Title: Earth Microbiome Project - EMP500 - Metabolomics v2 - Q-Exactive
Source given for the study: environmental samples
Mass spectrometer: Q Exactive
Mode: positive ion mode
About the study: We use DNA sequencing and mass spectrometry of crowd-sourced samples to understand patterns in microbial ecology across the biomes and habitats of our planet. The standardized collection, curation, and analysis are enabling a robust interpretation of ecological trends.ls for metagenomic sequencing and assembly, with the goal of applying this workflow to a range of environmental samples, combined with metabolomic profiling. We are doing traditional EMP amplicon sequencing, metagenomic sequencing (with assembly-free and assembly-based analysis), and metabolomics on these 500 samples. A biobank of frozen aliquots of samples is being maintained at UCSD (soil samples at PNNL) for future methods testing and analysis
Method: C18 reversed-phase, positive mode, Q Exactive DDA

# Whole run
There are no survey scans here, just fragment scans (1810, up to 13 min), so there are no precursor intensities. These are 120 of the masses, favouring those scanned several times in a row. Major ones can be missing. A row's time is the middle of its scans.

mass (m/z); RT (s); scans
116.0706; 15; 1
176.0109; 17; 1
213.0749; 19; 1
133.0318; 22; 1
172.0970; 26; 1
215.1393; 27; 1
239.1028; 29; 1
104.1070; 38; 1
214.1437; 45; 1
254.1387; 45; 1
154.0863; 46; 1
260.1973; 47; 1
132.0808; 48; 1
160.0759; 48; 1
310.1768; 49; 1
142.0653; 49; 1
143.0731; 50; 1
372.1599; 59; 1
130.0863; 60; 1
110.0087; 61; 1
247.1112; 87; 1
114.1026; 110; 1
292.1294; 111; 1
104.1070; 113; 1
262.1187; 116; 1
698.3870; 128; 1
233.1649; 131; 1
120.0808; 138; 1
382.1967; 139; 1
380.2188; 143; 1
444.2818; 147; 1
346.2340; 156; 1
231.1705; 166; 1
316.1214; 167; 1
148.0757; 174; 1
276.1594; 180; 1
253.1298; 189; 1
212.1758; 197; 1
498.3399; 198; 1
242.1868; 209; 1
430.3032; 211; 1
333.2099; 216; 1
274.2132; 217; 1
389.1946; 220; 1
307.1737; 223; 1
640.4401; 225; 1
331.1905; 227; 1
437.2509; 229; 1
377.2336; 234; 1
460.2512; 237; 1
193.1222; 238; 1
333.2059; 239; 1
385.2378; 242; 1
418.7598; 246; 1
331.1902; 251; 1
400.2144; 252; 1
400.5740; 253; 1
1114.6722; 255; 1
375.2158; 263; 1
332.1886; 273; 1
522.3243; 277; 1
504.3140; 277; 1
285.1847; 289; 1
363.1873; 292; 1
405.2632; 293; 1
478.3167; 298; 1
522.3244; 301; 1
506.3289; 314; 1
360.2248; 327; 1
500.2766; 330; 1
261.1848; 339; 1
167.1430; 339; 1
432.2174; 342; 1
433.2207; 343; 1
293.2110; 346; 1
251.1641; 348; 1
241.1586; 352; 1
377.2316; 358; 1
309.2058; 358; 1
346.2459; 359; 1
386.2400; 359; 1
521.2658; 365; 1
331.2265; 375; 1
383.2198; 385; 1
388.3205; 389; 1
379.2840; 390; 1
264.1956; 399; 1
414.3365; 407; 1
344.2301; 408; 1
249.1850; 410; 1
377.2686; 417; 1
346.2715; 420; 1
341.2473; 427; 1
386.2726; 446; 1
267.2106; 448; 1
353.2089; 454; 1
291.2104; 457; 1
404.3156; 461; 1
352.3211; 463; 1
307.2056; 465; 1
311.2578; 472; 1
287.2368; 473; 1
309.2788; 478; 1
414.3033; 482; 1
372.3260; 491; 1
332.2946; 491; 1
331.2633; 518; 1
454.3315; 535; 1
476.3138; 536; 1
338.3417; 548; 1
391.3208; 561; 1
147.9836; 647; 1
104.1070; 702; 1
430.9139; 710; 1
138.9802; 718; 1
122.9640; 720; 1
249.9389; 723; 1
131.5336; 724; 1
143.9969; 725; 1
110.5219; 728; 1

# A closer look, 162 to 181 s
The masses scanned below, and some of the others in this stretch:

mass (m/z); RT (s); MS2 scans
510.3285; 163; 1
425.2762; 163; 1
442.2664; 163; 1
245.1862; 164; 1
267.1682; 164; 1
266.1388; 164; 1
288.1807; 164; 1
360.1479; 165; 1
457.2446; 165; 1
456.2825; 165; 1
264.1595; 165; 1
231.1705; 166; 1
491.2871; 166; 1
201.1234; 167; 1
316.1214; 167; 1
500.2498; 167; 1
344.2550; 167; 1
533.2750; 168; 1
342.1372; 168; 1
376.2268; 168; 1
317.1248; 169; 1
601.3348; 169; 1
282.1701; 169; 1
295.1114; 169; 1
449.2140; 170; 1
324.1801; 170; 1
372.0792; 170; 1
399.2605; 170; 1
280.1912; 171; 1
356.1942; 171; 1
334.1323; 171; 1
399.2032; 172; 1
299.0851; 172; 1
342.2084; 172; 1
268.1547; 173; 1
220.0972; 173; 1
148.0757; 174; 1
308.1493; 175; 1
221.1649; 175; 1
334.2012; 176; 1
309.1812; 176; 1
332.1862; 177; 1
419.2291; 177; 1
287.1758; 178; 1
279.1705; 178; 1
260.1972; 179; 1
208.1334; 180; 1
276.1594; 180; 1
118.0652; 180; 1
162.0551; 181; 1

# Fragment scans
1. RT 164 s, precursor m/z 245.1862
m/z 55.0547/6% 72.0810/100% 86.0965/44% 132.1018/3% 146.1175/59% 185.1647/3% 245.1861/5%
Ion C12H25N2O3+, likely [M+H]+ of C12H24N2O3; structure open. Confidence 1.00. Likely class: Carboxylic acids and derivatives.
Peak assignments: 55.0547 C4H7+; 72.0810 C4H10N+; 86.0965 C5H12N+; 146.1175 C7H16NO2+ (C5H9NO lost); 245.1861 C12H25N2O3+ precursor

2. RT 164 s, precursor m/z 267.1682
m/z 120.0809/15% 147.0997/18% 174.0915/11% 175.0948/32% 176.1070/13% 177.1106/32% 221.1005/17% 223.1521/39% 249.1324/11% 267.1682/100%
Elutes with scan 1, and together they fit one molecule, C12H24N2O3, as [M+H]+ there and [M+Na]+ here. The ion is then C12H24N2NaO3+.

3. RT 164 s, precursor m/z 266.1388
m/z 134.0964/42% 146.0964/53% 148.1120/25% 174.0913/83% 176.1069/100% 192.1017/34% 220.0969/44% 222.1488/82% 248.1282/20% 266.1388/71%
Ion formula C14H20NO4+; adduct and structure open. Confidence 0.99.
Peak assignments: 134.0964 C9H12N+; 146.0964 C10H12N+; 148.1120 C10H14N+; 174.0913 C11H12NO+ (C3H8O3 lost); 176.1069 C11H14NO+ (C3H6O3 lost); 192.1017 C11H14NO2+ (C3H6O2 lost); 220.0969 C12H14NO3+ (C2H6O lost); 222.1488 C13H20NO2+ (CO2 lost); 248.1282 C14H18NO3+ (H2O lost); 266.1388 C14H20NO4+ precursor

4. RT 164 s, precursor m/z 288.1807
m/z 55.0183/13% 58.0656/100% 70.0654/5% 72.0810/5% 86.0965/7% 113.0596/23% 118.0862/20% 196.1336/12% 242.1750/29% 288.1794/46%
Ion formula probably C14H26NO5+. Confidence 0.68.
Peak assignments: 55.0183 C3H3O+; 58.0656 C3H8N+; 70.0654 C4H8N+; 72.0810 C4H10N+; 86.0965 C5H12N+; 113.0596 C6H9O2+; 118.0862 C5H12NO2+; 196.1336 C11H18NO2+ (C3H8O3 lost); 242.1750 C13H24NO3+ (CH2O2 lost); 288.1794 C14H26NO5+ precursor

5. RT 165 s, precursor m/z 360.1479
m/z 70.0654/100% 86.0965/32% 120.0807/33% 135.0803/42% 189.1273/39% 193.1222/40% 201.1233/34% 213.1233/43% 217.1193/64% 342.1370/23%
Ion formula C16H26NO6S+; adduct and structure open. A better scan would help confirm this. Confidence 0.96.
Peak assignments: 70.0654 C4H8N+; 86.0965 C5H12N+; 120.0807 C8H10N+; 135.0803 C9H11O+; 189.1273 C13H17O+; 193.1222 C12H17O2+; 342.1370 C16H24NO5S+ (H2O lost)

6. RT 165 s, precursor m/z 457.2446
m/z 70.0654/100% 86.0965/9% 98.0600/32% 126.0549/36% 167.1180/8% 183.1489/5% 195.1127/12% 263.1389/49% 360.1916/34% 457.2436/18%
Ion C24H33N4O5+, likely [M+H]+ of C24H32N4O5; structure open. Confidence 0.98. Likely class: Polypeptides.
Candidates for C24H32N4O5 [M+H]+, with the chance of each: O=C(O)C(Cc1ccccc1)NC(=O)C1CCCN1C(=O)C1CCCN1C(=O)C1CCCN1 (in silico), p=22%; other, p=78%
Peak assignments: 70.0654 C4H8N+; 86.0965 C5H12N+; 98.0600 C5H8NO+; 126.0549 C6H8NO2+; 167.1180 C9H15N2O+; 183.1489 C10H19N2O+; 195.1127 C10H15N2O2+; 263.1389 C14H19N2O3+; 360.1916 C19H26N3O4+ (C5H7NO lost); 457.2436 C24H33N4O5+ precursor

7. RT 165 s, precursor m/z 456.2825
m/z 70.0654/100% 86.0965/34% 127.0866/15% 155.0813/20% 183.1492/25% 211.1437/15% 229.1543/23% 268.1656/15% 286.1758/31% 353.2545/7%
Ion C21H38N5O6+, likely [M+H]+ of C21H37N5O6; structure open. Confidence 0.96. Likely class: Polypeptides.
Peak assignments: 70.0654 C4H8N+; 86.0965 C5H12N+; 127.0866 C6H11N2O+; 155.0813 C7H11N2O2+; 183.1492 C10H19N2O+; 211.1437 C11H19N2O2+; 229.1543 C11H21N2O3+; 268.1656 C13H22N3O3+; 286.1758 C13H24N3O4+; 353.2545 C18H33N4O3+

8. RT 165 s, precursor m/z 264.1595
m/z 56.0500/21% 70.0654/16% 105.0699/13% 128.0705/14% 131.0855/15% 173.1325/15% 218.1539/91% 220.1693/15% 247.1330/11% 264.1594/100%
Ion formula C15H22NO3+; adduct and structure open. Confidence 0.99.
Peak assignments: 56.0500 C3H6N+; 70.0654 C4H8N+; 105.0699 C8H9+; 128.0705 C6H10NO2+; 131.0855 C10H11+; 173.1325 C13H17+ (C2H5NO3 lost); 218.1539 C14H20NO+ (CH2O2 lost); 220.1693 C14H22NO+ (CO2 lost); 247.1330 C15H19O3+ (NH3 lost); 264.1594 C15H22NO3+ precursor

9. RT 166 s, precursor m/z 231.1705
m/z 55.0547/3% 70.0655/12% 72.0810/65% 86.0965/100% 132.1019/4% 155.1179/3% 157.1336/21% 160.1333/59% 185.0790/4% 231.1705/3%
Ion C11H23N2O3+, likely [M+H]+ of C11H22N2O3; structure open. Confidence 0.94.
Peak assignments: 70.0655 C4H8N+; 72.0810 C4H10N+; 86.0965 C5H12N+; 132.1019 C6H14NO2+ (C5H9NO lost); 157.1336 C8H17N2O+ (C3H6O2 lost); 160.1333 C8H18NO2+ (C3H5NO lost); 231.1705 C11H23N2O3+ precursor

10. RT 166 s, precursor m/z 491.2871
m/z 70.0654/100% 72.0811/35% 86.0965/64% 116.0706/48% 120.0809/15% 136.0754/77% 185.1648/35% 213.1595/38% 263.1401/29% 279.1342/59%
Ion C25H39N4O6+, likely [M+H]+ of C25H38N4O6; structure open. Confidence 0.93.
Candidates for C25H38N4O6 [M+H]+, with the chance of each: CCC(C)C(N)C(=O)NC(C(=O)N1CCCC1C(=O)NC(Cc1ccc(O)cc1)C(=O)O)C(C)C (in silico), p=8%; CCC(C)C(NC(=O)C(N)C(C)C)C(=O)N1CCCC1C(=O)NC(Cc1ccc(O)cc1)C(=O)O (in silico), p=3%; other, p=89%
Peak assignments: 70.0654 C4H8N+; 72.0811 C4H10N+; 86.0965 C5H12N+; 116.0706 C5H10NO2+; 120.0809 C8H10N+; 136.0754 C8H10NO+; 185.1648 C10H21N2O+; 213.1595 C11H21N2O2+; 279.1342 C14H19N2O4+

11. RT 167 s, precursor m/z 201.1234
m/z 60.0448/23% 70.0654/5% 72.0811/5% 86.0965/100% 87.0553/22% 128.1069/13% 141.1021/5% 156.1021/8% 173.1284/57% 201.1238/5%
Ion formula C9H17N2O3+; adduct and structure open. Confidence 1.00. Likely class: Carboxylic acids and derivatives.
Peak assignments: 60.0448 C2H6NO+; 70.0654 C4H8N+; 72.0811 C4H10N+; 86.0965 C5H12N+; 87.0553 C3H7N2O+; 128.1069 C7H14NO+ (C2H3NO2 lost); 141.1021 C7H13N2O+ (C2H4O2 lost); 156.1021 C8H14NO2+ (CH3NO lost); 173.1284 C8H17N2O2+ (CO lost); 201.1238 C9H17N2O3+ precursor

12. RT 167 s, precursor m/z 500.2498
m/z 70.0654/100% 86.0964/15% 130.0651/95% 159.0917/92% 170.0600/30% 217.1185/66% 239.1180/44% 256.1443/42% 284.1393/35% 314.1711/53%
Ion C25H34N5O6+, likely [M+H]+ of C25H33N5O6; structure open. Confidence 0.99.
Candidates for C25H33N5O6 [M+H]+, with the chance of each: CC(O)C(NC(=O)C1CCCN1C(=O)C1CCCN1C(=O)C(N)Cc1c[nH]c2ccccc12)C(=O)O (in silico), p=19%; other, p=81%
Peak assignments: 70.0654 C4H8N+; 86.0964 C5H12N+; 130.0651 C9H8N+; 159.0917 C10H11N2+; 170.0600 C11H8NO+; 217.1185 C9H17N2O4+; 239.1180 C15H15N2O+; 256.1443 C15H18N3O+; 284.1393 C16H18N3O2+; 314.1711 C14H24N3O5+

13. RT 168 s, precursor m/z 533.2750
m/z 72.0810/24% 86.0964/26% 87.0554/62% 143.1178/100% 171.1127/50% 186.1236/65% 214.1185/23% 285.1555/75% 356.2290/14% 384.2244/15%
Low-mass fragments fit 171.1127 C8H15N2O2+, 143.1178 C7H15N2O+, 87.0554 C3H7N2O+, 86.0964 C5H12N+, 72.0810 C4H10N+.

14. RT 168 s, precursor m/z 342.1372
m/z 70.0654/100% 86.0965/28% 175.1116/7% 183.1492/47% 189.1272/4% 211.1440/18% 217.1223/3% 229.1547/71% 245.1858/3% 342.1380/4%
Ion formula probably C16H24NO5S+. This ion alone may not settle the call.

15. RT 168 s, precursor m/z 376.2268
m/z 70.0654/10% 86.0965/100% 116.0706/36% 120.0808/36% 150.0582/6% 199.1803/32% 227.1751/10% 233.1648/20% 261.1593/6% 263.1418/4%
Low-mass fragments fit 120.0808 C8H10N+, 116.0706 C5H10NO2+, 86.0965 C5H12N+, 70.0654 C4H8N+. Formula candidates: C17H34N3O4S+, score 0.38.

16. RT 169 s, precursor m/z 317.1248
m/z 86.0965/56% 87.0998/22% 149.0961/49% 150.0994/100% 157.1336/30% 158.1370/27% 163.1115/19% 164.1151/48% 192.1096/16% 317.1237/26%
Ion formula probably C14H22NO5S+. The selected precursor is its M+1 isotope peak.

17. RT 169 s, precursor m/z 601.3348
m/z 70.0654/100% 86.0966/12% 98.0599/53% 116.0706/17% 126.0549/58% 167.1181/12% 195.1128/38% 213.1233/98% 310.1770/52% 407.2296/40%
Likely O=C(O)C1CCCN1C(=O)C1CCCN1C(=O)C1CCCN1C(=O)C1CCCN1C(=O)C1CCCN1C(=O)C1CCCN1 or a close isomer (C30H44N6O7, [M+H]+). Confidence 0.74.
Peak assignments: 70.0654 C4H8N+; 86.0966 C5H12N+; 98.0599 C5H8NO+; 116.0706 C5H10NO2+; 126.0549 C6H8NO2+; 167.1181 C9H15N2O+; 195.1128 C10H15N2O2+; 213.1233 C10H17N2O3+; 310.1770 C15H24N3O4+; 407.2296 C20H31N4O5+

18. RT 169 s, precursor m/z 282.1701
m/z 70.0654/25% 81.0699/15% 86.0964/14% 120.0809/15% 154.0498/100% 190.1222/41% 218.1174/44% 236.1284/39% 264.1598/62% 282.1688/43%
Ion formula C15H24NO4+; adduct and structure open. Confidence 0.99.
Peak assignments: 70.0654 C4H8N+; 81.0699 C6H9+; 86.0964 C5H12N+; 120.0809 C8H10N+; 154.0498 C7H8NO3+; 190.1222 C12H16NO+ (C3H8O3 lost); 218.1174 C13H16NO2+; 236.1284 C13H18NO3+ (C2H6O lost); 264.1598 C15H22NO3+ (H2O lost); 282.1688 C15H24NO4+ precursor

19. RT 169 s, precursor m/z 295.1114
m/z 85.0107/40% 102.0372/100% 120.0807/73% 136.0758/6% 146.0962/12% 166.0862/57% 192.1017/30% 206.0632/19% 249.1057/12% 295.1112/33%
Ion C14H19N2O3S+, likely [M+H]+ of C14H18N2O3S; structure open. Confidence 0.96. Likely class: Carboxylic acids and derivatives.
Peak assignments: 85.0107 C4H5S+; 102.0372 C4H8NS+; 120.0807 C8H10N+; 136.0758 C8H10NO+; 146.0962 C10H12N+; 166.0862 C9H12NO2+; 192.1017 C11H14NO2+; 206.0632 C11H12NOS+ (C3H7NO2 lost); 249.1057 C13H17N2OS+ (CH2O2 lost); 295.1112 C14H19N2O3S+ precursor

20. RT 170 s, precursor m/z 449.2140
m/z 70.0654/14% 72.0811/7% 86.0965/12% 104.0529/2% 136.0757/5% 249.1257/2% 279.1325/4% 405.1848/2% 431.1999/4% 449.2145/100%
Low-mass fragments fit 136.0757 C8H10NO+, 86.0965 C5H12N+, 72.0811 C4H10N+, 70.0654 C4H8N+.

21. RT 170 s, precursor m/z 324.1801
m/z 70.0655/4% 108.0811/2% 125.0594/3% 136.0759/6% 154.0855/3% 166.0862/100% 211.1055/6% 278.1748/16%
Ion C17H26NO5+, likely [M+H]+ of C17H25NO5; structure open. Confidence 0.84.
Peak assignments: 136.0759 C8H10NO+; 166.0862 C9H12NO2+; 278.1748 C16H24NO3+ (CH2O2 lost)

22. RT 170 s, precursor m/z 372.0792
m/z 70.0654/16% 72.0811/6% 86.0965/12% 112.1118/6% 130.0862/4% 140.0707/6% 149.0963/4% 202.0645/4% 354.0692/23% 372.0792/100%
Mass differences fit H2O to 354.0692. Low-mass fragments fit 149.0963 C10H13O+, 140.0707 C7H10NO2+, 130.0862 C6H12NO2+, 112.1118 C7H14N+, 86.0965 C5H12N+, 72.0811 C4H10N+, 70.0654 C4H8N+. Formula candidates: C20H16ClFNO3+, score 0.09.

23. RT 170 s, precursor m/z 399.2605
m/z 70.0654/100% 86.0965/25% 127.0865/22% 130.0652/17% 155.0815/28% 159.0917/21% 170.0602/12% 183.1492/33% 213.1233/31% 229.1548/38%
Ion C19H35N4O5+, likely [M+H]+ of C19H34N4O5; structure open. A better scan would help confirm this. Confidence 0.86.
Peak assignments: 70.0654 C4H8N+; 86.0965 C5H12N+; 127.0865 C6H11N2O+; 130.0652 C9H8N+; 155.0815 C7H11N2O2+; 159.0917 C10H11N2+; 170.0602 C11H8NO+; 183.1492 C10H19N2O+; 213.1233 C10H17N2O3+; 229.1548 C11H21N2O3+

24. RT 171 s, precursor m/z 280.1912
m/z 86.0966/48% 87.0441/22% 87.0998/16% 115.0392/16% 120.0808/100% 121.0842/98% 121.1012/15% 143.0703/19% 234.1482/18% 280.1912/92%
Ion formula probably C16H26NO3+. A better scan would help confirm this. Confidence 0.81.
Candidates for C16H25NO3 [M+H]+, with the chance of each: CC1CC(=O)C23CCCN4CCCC2(O)C4(O)CC3C1, p=6%; CC1CC2CC(=O)C3(O)CCCN4CCCC23C4(O)C1, p=6%; CC1CC(O)C23CCCN4CCCC42C(=O)CC3C1O, p=4%; Serratine, CC1(O)CC(O)C23CCCN4CCCC42C(=O)CC3C1, p=3%; other, p=81%
Peak assignments: 86.0966 C5H12N+; 87.0441 C4H7O2+; 115.0392 C5H7O3+; 120.0808 C8H10N+; 121.1012 C9H13+; 143.0703 C7H11O3+; 234.1482 C14H20NO2+ (C2H6O lost); 280.1912 C16H26NO3+ precursor

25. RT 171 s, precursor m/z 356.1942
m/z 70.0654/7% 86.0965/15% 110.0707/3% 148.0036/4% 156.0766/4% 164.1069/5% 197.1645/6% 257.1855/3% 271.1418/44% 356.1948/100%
Ion formula probably C18H27N3NaO3+. This ion alone may not settle the call. Confidence 0.65.
Peak assignments: 70.0654 C4H8N+; 86.0965 C5H12N+; 110.0707 C5H8N3+; 156.0766 C6H10N3O2+; 164.1069 C10H14NO+; 197.1645 C11H21N2O+; 257.1855 C13H25N2O3+ (C5H2NNa lost); 271.1418 C14H20N2NaO2+ (C4H7NO lost); 356.1948 C18H27N3NaO3+ precursor

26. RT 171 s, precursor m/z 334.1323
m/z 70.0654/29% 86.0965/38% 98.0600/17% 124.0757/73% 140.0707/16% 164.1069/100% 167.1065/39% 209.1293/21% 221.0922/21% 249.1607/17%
Ion formula probably C14H24NO6S+. This ion alone may not settle the call. Confidence 0.81.
Peak assignments: 70.0654 C4H8N+; 86.0965 C5H12N+; 98.0600 C5H8NO+; 124.0757 C7H10NO+; 140.0707 C7H10NO2+; 164.1069 C10H14NO+; 167.1065 C10H15O2+

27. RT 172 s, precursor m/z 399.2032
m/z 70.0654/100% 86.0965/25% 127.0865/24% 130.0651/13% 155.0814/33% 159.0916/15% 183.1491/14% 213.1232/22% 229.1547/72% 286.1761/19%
[M+H]+ of C21H26N4O4; a weak lead is NC(Cc1c[nH]c2ccccc12)C(=O)N1CCCC1C(=O)N1CCCC1C(=O)O or something close to it. A better scan would help confirm this. Confidence 0.53.
Peak assignments: 70.0654 C4H8N+; 86.0965 C5H12N+; 127.0865 C6H11N2O+; 130.0651 C9H8N+; 155.0814 C7H11N2O2+; 159.0916 C10H11N2+; 183.1491 C10H19N2O+; 213.1232 C10H17N2O3+; 229.1547 C11H21N2O3+

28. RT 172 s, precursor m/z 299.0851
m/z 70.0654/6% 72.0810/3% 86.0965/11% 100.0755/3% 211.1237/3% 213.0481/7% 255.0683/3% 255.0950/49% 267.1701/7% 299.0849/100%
Ion formula probably C16H15N2O2S+. A better scan would help confirm this. Confidence 0.71.
Peak assignments: 70.0654 C4H8N+; 211.1237 C14H15N2+ (C2O2S lost); 213.0481 C12H9N2S+ (C4H6O2 lost); 255.0950 C15H15N2S+ (CO2 lost); 299.0849 C16H15N2O2S+ precursor

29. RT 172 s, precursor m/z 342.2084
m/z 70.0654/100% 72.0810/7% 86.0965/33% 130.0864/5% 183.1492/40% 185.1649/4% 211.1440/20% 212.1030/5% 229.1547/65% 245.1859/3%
Low-mass fragments fit 86.0965 C5H12N+, 72.0810 C4H10N+, 70.0654 C4H8N+.

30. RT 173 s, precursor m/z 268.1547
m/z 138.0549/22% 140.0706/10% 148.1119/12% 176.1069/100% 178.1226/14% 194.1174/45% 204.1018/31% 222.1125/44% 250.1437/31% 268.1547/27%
Ion formula C14H22NO4+; adduct and structure open. Confidence 1.00.
Peak assignments: 138.0549 C7H8NO2+; 140.0706 C7H10NO2+; 148.1119 C10H14N+; 176.1069 C11H14NO+ (C3H8O3 lost); 178.1226 C11H16NO+ (C3H6O3 lost); 194.1174 C11H16NO2+ (C3H6O2 lost); 204.1018 C12H14NO2+; 222.1125 C12H16NO3+ (C2H6O lost); 250.1437 C14H20NO3+ (H2O lost); 268.1547 C14H22NO4+ precursor

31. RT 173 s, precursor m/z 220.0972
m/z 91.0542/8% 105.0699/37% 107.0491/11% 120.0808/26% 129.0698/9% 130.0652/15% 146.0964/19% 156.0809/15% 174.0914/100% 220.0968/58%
Ion formula C12H14NO3+; adduct and structure open. Confidence 0.98.
Peak assignments: 91.0542 C7H7+; 105.0699 C8H9+; 107.0491 C7H7O+; 120.0808 C8H10N+; 129.0698 C10H9+ (C2H5NO3 lost); 130.0652 C9H8N+ (C3H6O3 lost); 146.0964 C10H12N+ (C2H2O3 lost); 156.0809 C11H10N+ (CH2O2 + H2O lost); 174.0914 C11H12NO+ (CH2O2 lost); 220.0968 C12H14NO3+ precursor

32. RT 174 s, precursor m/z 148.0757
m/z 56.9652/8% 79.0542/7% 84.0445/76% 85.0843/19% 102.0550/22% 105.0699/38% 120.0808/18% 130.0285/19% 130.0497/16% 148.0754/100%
Ion C9H10NO+, likely [M+H]+ of C9H9NO; structure open. Confidence 0.92.
Candidates for C9H9NO [M+H]+, with the chance of each: 2,4a,5,5a-tetrahydro-1H-cyclopropa[f]isoindol-3-one, O=C1NCC2=CC3CC3C=C12, p=13%; 8,8a-dihydro-2H-isoquinolin-1-one, O=C1NC=CC2=CC=CCC12, p=8%; 7-isocyanato-5-methylcyclohepta-1,2,4-triene, CC1=CC=C=CC(N=C=O)C1, p=8%; other, p=71%
Peak assignments: 79.0542 C6H7+ (C3H3NO lost); 84.0445 C4H6NO+ (C5H4 lost); 105.0699 C8H9+ (HNCO lost); 120.0808 C8H10N+ (CO lost); 148.0754 C9H10NO+ precursor

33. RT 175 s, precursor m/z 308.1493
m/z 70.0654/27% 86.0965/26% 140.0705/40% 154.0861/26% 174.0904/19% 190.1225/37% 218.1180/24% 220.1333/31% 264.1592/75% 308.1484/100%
Ion formula C16H22NO5+; adduct and structure open. Confidence 0.98.
Peak assignments: 70.0654 C4H8N+; 86.0965 C5H12N+; 140.0705 C7H10NO2+; 154.0861 C8H12NO2+; 174.0904 C11H12NO+; 190.1225 C12H16NO+; 218.1180 C13H16NO2+ (C3H6O3 lost); 220.1333 C13H18NO2+ (C3H4O3 lost); 264.1592 C15H22NO3+ (CO2 lost); 308.1484 C16H22NO5+ precursor

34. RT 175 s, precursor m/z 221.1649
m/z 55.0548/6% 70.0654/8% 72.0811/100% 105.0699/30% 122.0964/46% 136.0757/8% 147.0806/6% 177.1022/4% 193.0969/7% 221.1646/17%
Tentatively 2-amino-3-methyl-N-(2-phenylethyl)butanamide, CC(C)C(N)C(=O)NCCc1ccccc1 (C13H20N2O, [M+H]+). Confidence 0.69.
Candidates for C13H20N2O [M+H]+, with the chance of each: 2-amino-3-methyl-N-(2-phenylethyl)butanamide, CC(C)C(N)C(=O)NCCc1ccccc1, p=69%; other, p=31%
Peak assignments: 55.0548 C4H7+; 70.0654 C4H8N+; 72.0811 C4H10N+; 105.0699 C8H9+; 122.0964 C8H12N+ (C5H9NO lost); 136.0757 C8H10NO+ (C5H11N lost); 147.0806 C10H11O+ (C3H10N2 lost); 221.1646 C13H21N2O+ precursor

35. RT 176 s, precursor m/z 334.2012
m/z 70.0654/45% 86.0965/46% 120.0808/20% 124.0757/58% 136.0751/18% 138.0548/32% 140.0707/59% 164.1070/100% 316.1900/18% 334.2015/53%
Ion formula C19H28NO4+; adduct and structure open. Confidence 0.95.
Peak assignments: 70.0654 C4H8N+; 86.0965 C5H12N+; 120.0808 C8H10N+; 124.0757 C7H10NO+; 136.0751 C8H10NO+; 138.0548 C7H8NO2+; 140.0707 C7H10NO2+; 164.1070 C10H14NO+; 316.1900 C19H26NO3+ (H2O lost); 334.2015 C19H28NO4+ precursor

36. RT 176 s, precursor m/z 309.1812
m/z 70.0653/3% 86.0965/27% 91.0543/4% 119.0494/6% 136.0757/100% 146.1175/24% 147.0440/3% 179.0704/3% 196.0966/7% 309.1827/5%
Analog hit: H-Tyr-Leu-OH | CC(C)CC(NC(=O)C(N)Cc1ccc(O)cc1)C(=O)O | [M+H]+ | delta +14.0157 | +CH2. Likely C16H24N2O4, observed as [M+H]+. Reads as one more CH2 (methylated form or homolog). The scaffold is a hypothesis.
Peak assignments: 70.0653 C4H8N+; 86.0965 C5H12N+; 91.0543 C7H7+; 119.0494 C8H7O+; 136.0757 C8H10NO+; 146.1175 C7H16NO2+; 309.1827 C16H25N2O4+ precursor

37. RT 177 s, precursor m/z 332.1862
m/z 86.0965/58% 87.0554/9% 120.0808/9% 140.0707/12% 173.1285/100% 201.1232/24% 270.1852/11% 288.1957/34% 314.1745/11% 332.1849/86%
Mass differences fit H2O to 314.1745, CO2 to 288.1957. Low-mass fragments fit 173.1285 C8H17N2O2+, 140.0707 C7H10NO2+, 120.0808 C8H10N+, 87.0554 C3H7N2O+, 86.0965 C5H12N+.

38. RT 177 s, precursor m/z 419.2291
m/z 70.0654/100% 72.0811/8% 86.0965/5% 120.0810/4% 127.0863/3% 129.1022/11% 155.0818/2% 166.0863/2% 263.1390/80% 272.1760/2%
[M+H]+ of C21H30N4O5; a weak lead is CCC(C)C(N)C(=O)NC(C(=O)NC(Cc1c[nH]c2ccccc12)C(=O)O)C(C)O or something close to it. A better scan would help confirm this. Confidence 0.51.
Candidates for C21H30N4O5 [M+H]+, with the chance of each: CCC(C)C(N)C(=O)NC(C(=O)NC(Cc1c[nH]c2ccccc12)C(=O)O)C(C)O, p=27%; CCC(C)C(NC(=O)C(N)C(C)O)C(=O)NC(Cc1c[nH]c2ccccc12)C(=O)O, p=3%; other, p=70%
Peak assignments: 70.0654 C4H8N+; 72.0811 C4H10N+; 86.0965 C5H12N+; 129.1022 C6H13N2O+; 263.1390 C14H19N2O3+

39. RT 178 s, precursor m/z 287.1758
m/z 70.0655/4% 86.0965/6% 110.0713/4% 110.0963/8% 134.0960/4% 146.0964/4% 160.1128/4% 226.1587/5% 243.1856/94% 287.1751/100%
Ion C17H23N2O2+, likely [M+H]+ of C17H22N2O2; structure open. Confidence 0.78.
Peak assignments: 70.0655 C4H8N+; 86.0965 C5H12N+; 110.0963 C7H12N+; 134.0960 C9H12N+; 160.1128 C11H14N+; 226.1587 C16H20N+ (CH3NO2 lost); 243.1856 C16H23N2+ (CO2 lost); 287.1751 C17H23N2O2+ precursor

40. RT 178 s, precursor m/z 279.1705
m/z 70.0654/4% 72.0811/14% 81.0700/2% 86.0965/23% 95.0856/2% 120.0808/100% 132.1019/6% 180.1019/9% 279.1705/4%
[M+H]+ of C15H22N2O3; a weak lead is H-Phe-Leu-OH, CC(C)CC(NC(=O)C(N)Cc1ccccc1)C(=O)O or something close to it. Confidence 0.53. Likely class: Carboxylic acids and derivatives.
Peak assignments: 70.0654 C4H8N+; 72.0811 C4H10N+; 86.0965 C5H12N+; 120.0808 C8H10N+; 132.1019 C6H14NO2+; 180.1019 C10H14NO2+ (C5H9NO lost); 279.1705 C15H23N2O3+ precursor

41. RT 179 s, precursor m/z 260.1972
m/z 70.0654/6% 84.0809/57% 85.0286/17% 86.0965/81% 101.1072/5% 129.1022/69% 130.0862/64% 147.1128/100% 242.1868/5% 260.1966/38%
Ion C12H26N3O3+, likely [M+H]+ of C12H25N3O3; structure open. Confidence 1.00. Likely class: Carboxylic acids and derivatives.
Candidates for C12H25N3O3 [M+H]+, with the chance of each: isoleucyl-lysine, CCC(C)C(N)C(=O)NC(CCCCN)C(=O)O, p=20%; leucyllysine, CC(C)CC(N)C(=O)NC(CCCCN)C(=O)O, p=12%; other, p=68%
Peak assignments: 70.0654 C4H8N+; 84.0809 C5H10N+; 85.0286 C4H5O2+; 86.0965 C5H12N+; 101.1072 C5H13N2+; 129.1022 C6H13N2O+; 130.0862 C6H12NO2+; 147.1128 C6H15N2O2+; 242.1868 C12H24N3O2+ (H2O lost); 260.1966 C12H26N3O3+ precursor

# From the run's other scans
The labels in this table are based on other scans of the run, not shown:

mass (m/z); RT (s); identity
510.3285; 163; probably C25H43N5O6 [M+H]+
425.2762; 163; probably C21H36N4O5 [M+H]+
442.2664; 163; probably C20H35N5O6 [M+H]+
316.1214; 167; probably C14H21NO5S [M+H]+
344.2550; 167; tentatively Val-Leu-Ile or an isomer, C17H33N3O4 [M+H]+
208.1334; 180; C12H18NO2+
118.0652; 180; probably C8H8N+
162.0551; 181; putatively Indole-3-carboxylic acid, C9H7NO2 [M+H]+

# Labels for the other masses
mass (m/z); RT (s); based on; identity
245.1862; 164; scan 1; probably C12H24N2O3 [M+H]+
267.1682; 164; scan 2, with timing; probably [M+Na]+ of the molecule that gives 245.1862 (C12H24N2O3)
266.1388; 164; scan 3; C14H20NO4+
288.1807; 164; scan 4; tentatively C14H26NO5+
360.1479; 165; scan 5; probably C16H26NO6S+
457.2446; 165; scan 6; probably C24H32N4O5 [M+H]+
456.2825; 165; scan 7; probably C21H37N5O6 [M+H]+
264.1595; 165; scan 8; C15H22NO3+
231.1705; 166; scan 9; probably C11H22N2O3 [M+H]+
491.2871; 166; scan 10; probably C25H38N4O6 [M+H]+
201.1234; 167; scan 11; C9H17N2O3+
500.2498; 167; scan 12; probably C25H33N5O6 [M+H]+
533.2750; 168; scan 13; not assigned
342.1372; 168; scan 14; tentatively C16H24NO5S+
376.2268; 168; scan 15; not assigned
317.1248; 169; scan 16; perhaps an isotope peak of C14H22NO5S+
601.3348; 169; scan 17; likely O=C(O)C1CCCN1C(=O)C1CCCN1C(=O)C1CCCN1C(=O)C1CCCN1C(=O)C1CCCN1C(=O)C1CCCN1 or an isomer, C30H44N6O7 [M+H]+, usually a lab contaminant
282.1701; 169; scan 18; C15H24NO4+
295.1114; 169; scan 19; probably C14H18N2O3S [M+H]+
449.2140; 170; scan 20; not assigned
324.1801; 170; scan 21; probably C17H25NO5 [M+H]+
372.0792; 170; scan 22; not assigned
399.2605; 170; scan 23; probably C19H34N4O5 [M+H]+
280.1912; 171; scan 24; tentatively C16H26NO3+
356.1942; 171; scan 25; tentatively C18H27N3NaO3+
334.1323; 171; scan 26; tentatively C14H24NO6S+
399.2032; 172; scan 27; tentatively NC(Cc1c[nH]c2ccccc12)C(=O)N1CCCC1C(=O)N1CCCC1C(=O)O or an isomer, C21H26N4O4 [M+H]+
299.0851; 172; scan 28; tentatively C16H15N2O2S+
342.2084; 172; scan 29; not assigned
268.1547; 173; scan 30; C14H22NO4+
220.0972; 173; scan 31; C12H14NO3+
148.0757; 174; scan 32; probably C9H9NO [M+H]+
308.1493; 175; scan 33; C16H22NO5+
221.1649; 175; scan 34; tentatively 2-amino-3-methyl-N-(2-phenylethyl)butanamide, C13H20N2O [M+H]+
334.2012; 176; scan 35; C19H28NO4+
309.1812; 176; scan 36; probably C16H24N2O4 [M+H]+
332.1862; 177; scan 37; not assigned
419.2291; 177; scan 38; tentatively CCC(C)C(N)C(=O)NC(C(=O)NC(Cc1c[nH]c2ccccc12)C(=O)O)C(C)O or an isomer, C21H30N4O5 [M+H]+
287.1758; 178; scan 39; probably C17H22N2O2 [M+H]+
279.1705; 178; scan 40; tentatively H-Phe-Leu-OH or an isomer, C15H22N2O3 [M+H]+
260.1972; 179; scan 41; probably C12H25N3O3 [M+H]+
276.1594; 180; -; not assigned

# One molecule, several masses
- At 164 s, 2 masses probably come from one molecule, C12H24N2O3: 245.1862 [M+H]+ and 267.1682 [M+Na]+.